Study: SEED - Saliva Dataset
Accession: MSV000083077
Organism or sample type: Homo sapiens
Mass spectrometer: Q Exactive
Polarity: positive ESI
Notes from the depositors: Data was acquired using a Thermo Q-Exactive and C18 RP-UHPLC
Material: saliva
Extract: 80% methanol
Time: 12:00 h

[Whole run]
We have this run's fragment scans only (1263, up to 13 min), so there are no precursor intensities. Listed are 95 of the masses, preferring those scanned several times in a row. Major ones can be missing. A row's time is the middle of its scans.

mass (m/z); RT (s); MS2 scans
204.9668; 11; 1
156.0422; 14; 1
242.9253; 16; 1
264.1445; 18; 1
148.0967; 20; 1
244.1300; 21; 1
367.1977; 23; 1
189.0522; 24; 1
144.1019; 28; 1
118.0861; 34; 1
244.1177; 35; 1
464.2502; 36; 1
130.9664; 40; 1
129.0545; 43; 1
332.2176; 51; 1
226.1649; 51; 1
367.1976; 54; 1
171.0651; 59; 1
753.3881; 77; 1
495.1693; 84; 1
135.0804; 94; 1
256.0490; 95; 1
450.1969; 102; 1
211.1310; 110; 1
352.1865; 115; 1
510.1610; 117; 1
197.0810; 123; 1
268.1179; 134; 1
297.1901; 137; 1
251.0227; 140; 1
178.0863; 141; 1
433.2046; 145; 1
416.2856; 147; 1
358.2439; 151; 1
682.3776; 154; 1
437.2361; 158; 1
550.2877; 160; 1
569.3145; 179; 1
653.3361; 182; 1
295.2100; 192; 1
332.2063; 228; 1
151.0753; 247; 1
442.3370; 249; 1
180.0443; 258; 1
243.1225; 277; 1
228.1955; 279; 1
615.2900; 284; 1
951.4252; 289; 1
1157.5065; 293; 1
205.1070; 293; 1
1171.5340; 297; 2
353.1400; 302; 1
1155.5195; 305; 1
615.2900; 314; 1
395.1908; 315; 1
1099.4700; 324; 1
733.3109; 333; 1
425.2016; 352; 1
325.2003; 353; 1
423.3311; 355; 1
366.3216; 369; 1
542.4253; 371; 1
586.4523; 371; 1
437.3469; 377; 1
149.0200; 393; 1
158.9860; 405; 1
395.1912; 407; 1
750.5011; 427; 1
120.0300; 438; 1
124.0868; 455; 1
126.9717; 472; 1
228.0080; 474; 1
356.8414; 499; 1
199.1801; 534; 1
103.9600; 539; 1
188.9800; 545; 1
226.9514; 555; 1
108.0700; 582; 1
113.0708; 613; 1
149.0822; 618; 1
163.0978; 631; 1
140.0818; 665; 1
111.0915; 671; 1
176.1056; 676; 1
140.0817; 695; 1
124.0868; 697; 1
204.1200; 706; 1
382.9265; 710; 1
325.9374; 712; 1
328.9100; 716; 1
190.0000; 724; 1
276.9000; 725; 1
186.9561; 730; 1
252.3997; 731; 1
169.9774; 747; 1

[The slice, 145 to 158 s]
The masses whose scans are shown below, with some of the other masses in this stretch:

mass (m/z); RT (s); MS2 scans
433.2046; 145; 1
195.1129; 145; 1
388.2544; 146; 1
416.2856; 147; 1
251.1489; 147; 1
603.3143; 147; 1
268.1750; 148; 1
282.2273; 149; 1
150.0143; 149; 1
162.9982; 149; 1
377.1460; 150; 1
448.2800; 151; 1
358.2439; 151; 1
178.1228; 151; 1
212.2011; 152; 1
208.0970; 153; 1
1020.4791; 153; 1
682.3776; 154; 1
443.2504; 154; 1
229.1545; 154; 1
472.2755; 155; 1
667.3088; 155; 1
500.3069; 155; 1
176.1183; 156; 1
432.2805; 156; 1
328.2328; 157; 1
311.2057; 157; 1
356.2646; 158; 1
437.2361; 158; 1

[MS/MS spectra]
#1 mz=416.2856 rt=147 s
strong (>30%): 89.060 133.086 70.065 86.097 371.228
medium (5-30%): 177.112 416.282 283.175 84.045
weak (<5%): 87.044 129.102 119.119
Ion formula probably C18H42NO9+. (p = 0.82). Likely class: Organooxygen compounds. A better scan would help confirm this.
Peak formulas, by exact mass: 416.282 = precursor | 371.228 = C16H35O9+ (C2H7N lost) | 283.175 = C12H27O7+ | 177.112 = C8H17O4+ | 133.086 = C6H13O3+ | 89.060 = C4H9O2+ | 87.044 = C4H7O2+

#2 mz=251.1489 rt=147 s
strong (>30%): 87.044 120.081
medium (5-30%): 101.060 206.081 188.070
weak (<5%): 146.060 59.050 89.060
By mass alone: 120.081 C8H10N+, 101.060 C5H9O2+, 87.044 C4H7O2+. Often a marker: 120.081 (phenylalanine immonium); isomers are possible.

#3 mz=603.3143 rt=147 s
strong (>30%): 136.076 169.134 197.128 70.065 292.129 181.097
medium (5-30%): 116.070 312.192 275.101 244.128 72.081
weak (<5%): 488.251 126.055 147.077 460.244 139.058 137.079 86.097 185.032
By mass alone: 169.134 C9H17N2O+, 136.076 C8H10NO+, 116.070 C5H10NO2+, 72.081 C4H10N+, 70.065 C4H8N+. Often a marker: 136.076 (tyrosine immonium), 70.065 (proline immonium); isomers are possible.

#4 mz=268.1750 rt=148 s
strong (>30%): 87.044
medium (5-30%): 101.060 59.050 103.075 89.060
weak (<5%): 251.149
Ion formula probably C11H26NO6+. (p = 0.84).
Peak formulas, by exact mass: 103.075 = C5H11O2+ | 101.060 = C5H9O2+ | 89.060 = C4H9O2+ | 87.044 = C4H7O2+ | 59.050 = C3H7O+

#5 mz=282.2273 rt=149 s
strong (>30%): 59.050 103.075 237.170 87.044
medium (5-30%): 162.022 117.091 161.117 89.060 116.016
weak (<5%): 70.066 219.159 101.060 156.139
Ion formula probably C13H32NO5+. (p = 0.70). Likely class: Organooxygen compounds.
Peak formulas, by exact mass: 237.170 = C11H25O5+ (C2H7N lost) | 219.159 = C11H23O4+ | 117.091 = C6H13O2+ | 103.075 = C5H11O2+ | 89.060 = C4H9O2+ | 87.044 = C4H7O2+ | 59.050 = C3H7O+

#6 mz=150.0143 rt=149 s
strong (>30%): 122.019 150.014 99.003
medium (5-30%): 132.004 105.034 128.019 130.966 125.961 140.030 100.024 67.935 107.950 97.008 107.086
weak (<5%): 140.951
Neutral losses: H2O to 132.004, CO to 122.019.

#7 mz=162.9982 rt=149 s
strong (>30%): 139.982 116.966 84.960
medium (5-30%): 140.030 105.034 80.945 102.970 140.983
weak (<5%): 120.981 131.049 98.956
Likely inorganic or metal-containing ion. A better scan would help confirm this. (p = 0.78)

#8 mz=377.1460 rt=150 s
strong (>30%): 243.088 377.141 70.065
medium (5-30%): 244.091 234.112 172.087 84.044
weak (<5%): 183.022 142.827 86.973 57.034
Formula candidates: C18H25N4OS2+ 0.21. By mass alone: 84.044 C4H6NO+, 70.065 C4H8N+. Often a marker: 70.065 (proline immonium); isomers are possible.

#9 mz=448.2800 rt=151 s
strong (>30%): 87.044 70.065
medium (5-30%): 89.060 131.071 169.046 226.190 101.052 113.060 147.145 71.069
By mass alone: 131.071 C6H11O3+, 113.060 C6H9O2+, 89.060 C4H9O2+, 87.044 C4H7O2+, 70.065 C4H8N+. Often a marker: 89.060 (polyethylene glycol unit), 70.065 (proline immonium); isomers are possible.

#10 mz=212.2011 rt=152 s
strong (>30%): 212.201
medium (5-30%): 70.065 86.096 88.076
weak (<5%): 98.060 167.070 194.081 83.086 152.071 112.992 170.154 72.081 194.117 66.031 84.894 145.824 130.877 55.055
Likely formula C13H25NO ([M+H]+, ion C13H26NO+). (p = 0.84).
Peak formulas, by exact mass: 212.201 = precursor | 170.154 = C10H20NO+ (C3H6 lost) | 98.060 = C5H8NO+ | 88.076 = C4H10NO+ | 86.096 = C5H12N+ | 83.086 = C6H11+ | 72.081 = C4H10N+ | 70.065 = C4H8N+ | 55.055 = C4H7+

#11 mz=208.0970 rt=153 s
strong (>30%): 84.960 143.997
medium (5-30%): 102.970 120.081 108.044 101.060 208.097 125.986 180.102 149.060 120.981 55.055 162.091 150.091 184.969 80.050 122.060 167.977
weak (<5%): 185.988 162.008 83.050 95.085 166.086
Probably not a sample metabolite as such: calcium adduct ion, CaC5H18N3O3+. (p = 0.67)

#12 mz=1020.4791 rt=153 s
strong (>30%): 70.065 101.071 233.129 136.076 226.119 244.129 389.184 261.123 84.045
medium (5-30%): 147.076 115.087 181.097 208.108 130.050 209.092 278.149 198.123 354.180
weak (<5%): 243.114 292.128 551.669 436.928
Ion formula probably C48H66N11O14+. (p = 0.56).
Peak formulas, by exact mass: 278.149 = C14H20N3O3+ | 261.123 = C14H17N2O3+ | 233.129 = C13H17N2O2+ | 226.119 = C10H16N3O3+ | 209.092 = C10H13N2O3+ | 208.108 = C10H14N3O2+ | 198.123 = C9H16N3O2+ | 181.097 = C9H13N2O2+ | 147.076 = C5H11N2O3+ | 136.076 = C8H10NO+ | 130.050 = C5H8NO3+ | 115.087 = C5H11N2O+ | 101.071 = C4H9N2O+ | 84.045 = C4H6NO+ | 70.065 = C4H8N+

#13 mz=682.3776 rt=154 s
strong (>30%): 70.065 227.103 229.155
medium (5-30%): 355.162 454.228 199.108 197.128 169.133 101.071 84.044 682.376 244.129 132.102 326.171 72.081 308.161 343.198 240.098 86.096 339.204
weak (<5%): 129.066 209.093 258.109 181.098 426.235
Likely formula C31H51N7O10 ([M+H]+, ion C31H52N7O10+). (p = 0.93).
Peak formulas, by exact mass: 682.376 = precursor | 229.155 = C11H21N2O3+ | 227.103 = C10H15N2O4+ | 209.093 = C10H13N2O3+ | 199.108 = C9H15N2O3+ | 197.128 = C10H17N2O2+ | 169.133 = C9H17N2O+ | 132.102 = C6H14NO2+ | 129.066 = C5H9N2O2+ | 101.071 = C4H9N2O+ | 86.096 = C5H12N+ | 84.044 = C4H6NO+ | 72.081 = C4H10N+ | 70.065 = C4H8N+

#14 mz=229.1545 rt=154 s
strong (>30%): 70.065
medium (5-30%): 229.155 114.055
Likely formula C11H20N2O3 ([M+H]+, ion C11H21N2O3+). (p = 0.86). Likely class: Carboxylic acids and derivatives.
Peak formulas, by exact mass: 229.155 = precursor | 114.055 = C5H8NO2+ | 70.065 = C4H8N+
Chance of each structure for C11H20N2O3 [M+H]+: Pro-ile, CCC(C)C(NC(=O)C1CCCN1)C(=O)O: 0.28 | not listed: 0.72

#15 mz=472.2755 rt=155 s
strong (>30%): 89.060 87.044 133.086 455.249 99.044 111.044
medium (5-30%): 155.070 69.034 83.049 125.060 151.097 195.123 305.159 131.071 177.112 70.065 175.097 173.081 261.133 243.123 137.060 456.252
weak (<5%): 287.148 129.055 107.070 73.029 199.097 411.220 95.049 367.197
Likely formula C20H38O11 ([M+NH4]+, ion C20H42NO11+). (p = 0.97).
Peak formulas, by exact mass: 455.249 = C20H39O11+ (NH3 lost) | 411.220 = C18H35O10+ (C2H7NO lost) | 243.123 = C12H19O5+ | 199.097 = C10H15O4+ | 195.123 = C8H19O5+ | 177.112 = C8H17O4+ | 175.097 = C8H15O4+ | 173.081 = C8H13O4+ | 155.070 = C8H11O3+ | 151.097 = C6H15O4+ | 137.060 = C8H9O2+ | 133.086 = C6H13O3+ | 131.071 = C6H11O3+ | 129.055 = C6H9O3+ | 125.060 = C7H9O2+ | 111.044 = C6H7O2+ | 107.070 = C4H11O3+ | 99.044 = C5H7O2+ | 89.060 = C4H9O2+ | 87.044 = C4H7O2+ | 83.049 = C5H7O+ | 73.029 = C3H5O2+ | 69.034 = C4H5O+
Chance of each structure for C20H38O11 [M+NH4]+: OCCOCCOCCOCCOC1COC2C(OCCOCCOCCO)COC12 (in silico): 0.12 | OCCOCCOCCOCCOC=COC=COCCOCCOCCOCCO (in silico): 0.03 | not listed: 0.85

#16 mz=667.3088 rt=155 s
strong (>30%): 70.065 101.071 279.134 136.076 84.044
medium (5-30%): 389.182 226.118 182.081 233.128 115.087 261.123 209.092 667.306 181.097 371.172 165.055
Likely formula C33H42N6O9 ([M+H]+, ion C33H43N6O9+). (p = 1.00).
Peak formulas, by exact mass: 667.306 = precursor | 371.172 = C19H23N4O4+ | 279.134 = C14H19N2O4+ | 261.123 = C14H17N2O3+ | 233.128 = C13H17N2O2+ | 226.118 = C10H16N3O3+ | 209.092 = C10H13N2O3+ | 182.081 = C9H12NO3+ | 181.097 = C9H13N2O2+ | 165.055 = C9H9O3+ | 136.076 = C8H10NO+ | 115.087 = C5H11N2O+ | 101.071 = C4H9N2O+ | 84.044 = C4H6NO+ | 70.065 = C4H8N+
Chance of each structure for C33H42N6O9 [M+H]+: NC(=O)CCC(N)C(=O)N1CCCC1C(=O)NC(Cc1ccc(O)cc1)C(=O)N1CCCC1C(=O)NC(Cc1ccc(O)cc1)C(=O)O (in silico): 0.22 | not listed: 0.78

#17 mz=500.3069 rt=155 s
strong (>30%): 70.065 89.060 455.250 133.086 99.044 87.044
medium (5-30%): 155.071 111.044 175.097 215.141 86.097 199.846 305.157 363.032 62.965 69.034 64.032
Likely formula C23H41N5O7 ([M+H]+, ion C23H42N5O7+). A better scan would help confirm this. (p = 0.75).
Peak formulas, by exact mass: 455.250 = C21H35N4O7+ (C2H7N lost) | 155.071 = C8H11O3+ | 133.086 = C6H13O3+ | 111.044 = C6H7O2+ | 99.044 = C5H7O2+ | 89.060 = C4H9O2+ | 87.044 = C4H7O2+ | 86.097 = C5H12N+ | 70.065 = C4H8N+ | 69.034 = C4H5O+

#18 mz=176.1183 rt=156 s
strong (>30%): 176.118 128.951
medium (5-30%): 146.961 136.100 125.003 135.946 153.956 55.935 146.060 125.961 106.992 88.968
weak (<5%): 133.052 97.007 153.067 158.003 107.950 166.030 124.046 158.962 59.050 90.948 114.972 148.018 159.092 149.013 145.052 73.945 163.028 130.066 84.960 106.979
Ion formula probably C10H14N3+. Another ion of the same compound would help confirm this.

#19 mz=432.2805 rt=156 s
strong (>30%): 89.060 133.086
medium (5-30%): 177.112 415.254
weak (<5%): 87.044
[M+NH4]+ of C18H38O10, probably Nonaethylene glycol, OCCOCCOCCOCCOCCOCCOCCOCCOCCO. (p = 0.88). Likely class: Organooxygen compounds.
Peak formulas, by exact mass: 415.254 = C18H39O10+ (NH3 lost) | 177.112 = C8H17O4+ | 133.086 = C6H13O3+ | 89.060 = C4H9O2+ | 87.044 = C4H7O2+
Chance of each structure for C18H38O10 [M+NH4]+: Nonaethylene glycol, OCCOCCOCCOCCOCCOCCOCCOCCOCCO: 0.88 | not listed: 0.12

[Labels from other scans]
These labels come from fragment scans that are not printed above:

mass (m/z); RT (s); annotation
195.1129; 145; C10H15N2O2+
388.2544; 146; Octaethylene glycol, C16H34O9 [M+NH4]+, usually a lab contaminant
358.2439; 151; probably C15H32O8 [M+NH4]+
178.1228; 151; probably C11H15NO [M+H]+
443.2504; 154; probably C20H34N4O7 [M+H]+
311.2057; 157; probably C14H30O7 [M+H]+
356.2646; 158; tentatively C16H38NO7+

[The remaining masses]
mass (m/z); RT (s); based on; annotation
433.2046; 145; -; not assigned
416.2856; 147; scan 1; tentatively C18H42NO9+
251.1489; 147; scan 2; not assigned
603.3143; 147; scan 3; not assigned
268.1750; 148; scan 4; tentatively C11H26NO6+
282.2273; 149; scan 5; tentatively C13H32NO5+
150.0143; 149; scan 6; not assigned
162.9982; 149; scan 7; probably an inorganic or metal-containing ion
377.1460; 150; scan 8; not assigned
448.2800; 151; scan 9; not assigned
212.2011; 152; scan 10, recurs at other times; probably C13H25NO [M+H]+ (perhaps background, or a peak's tail)
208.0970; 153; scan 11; probably a calcium adduct ion
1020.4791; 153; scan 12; tentatively C48H66N11O14+
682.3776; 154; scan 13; probably C31H51N7O10 [M+H]+
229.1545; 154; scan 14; probably C11H20N2O3 [M+H]+
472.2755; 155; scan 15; probably C20H38O11 [M+NH4]+, in a PEG-type series, so probably a contaminant
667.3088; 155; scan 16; probably C33H42N6O9 [M+H]+
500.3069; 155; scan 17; probably C23H41N5O7 [M+H]+
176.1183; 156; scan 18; tentatively C10H14N3+
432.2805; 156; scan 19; likely Nonaethylene glycol, C18H38O10 [M+NH4]+, usually a lab contaminant
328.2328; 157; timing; probably [M+NH4]+ of the molecule that gives 311.2057 (C14H30O7)
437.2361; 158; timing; probably [M+Na]+ of the molecule that gives 432.2805 (likely Nonaethylene glycol), usually a lab contaminant

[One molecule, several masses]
- At 156 s, 2 masses probably come from one molecule, likely Nonaethylene glycol (C18H38O10), usually a lab contaminant: 432.2805 [M+NH4]+ and 437.2361 [M+Na]+.
- At 157 s, 2 masses probably come from one molecule, C14H30O7: 311.2057 [M+H]+ and 328.2328 [M+NH4]+.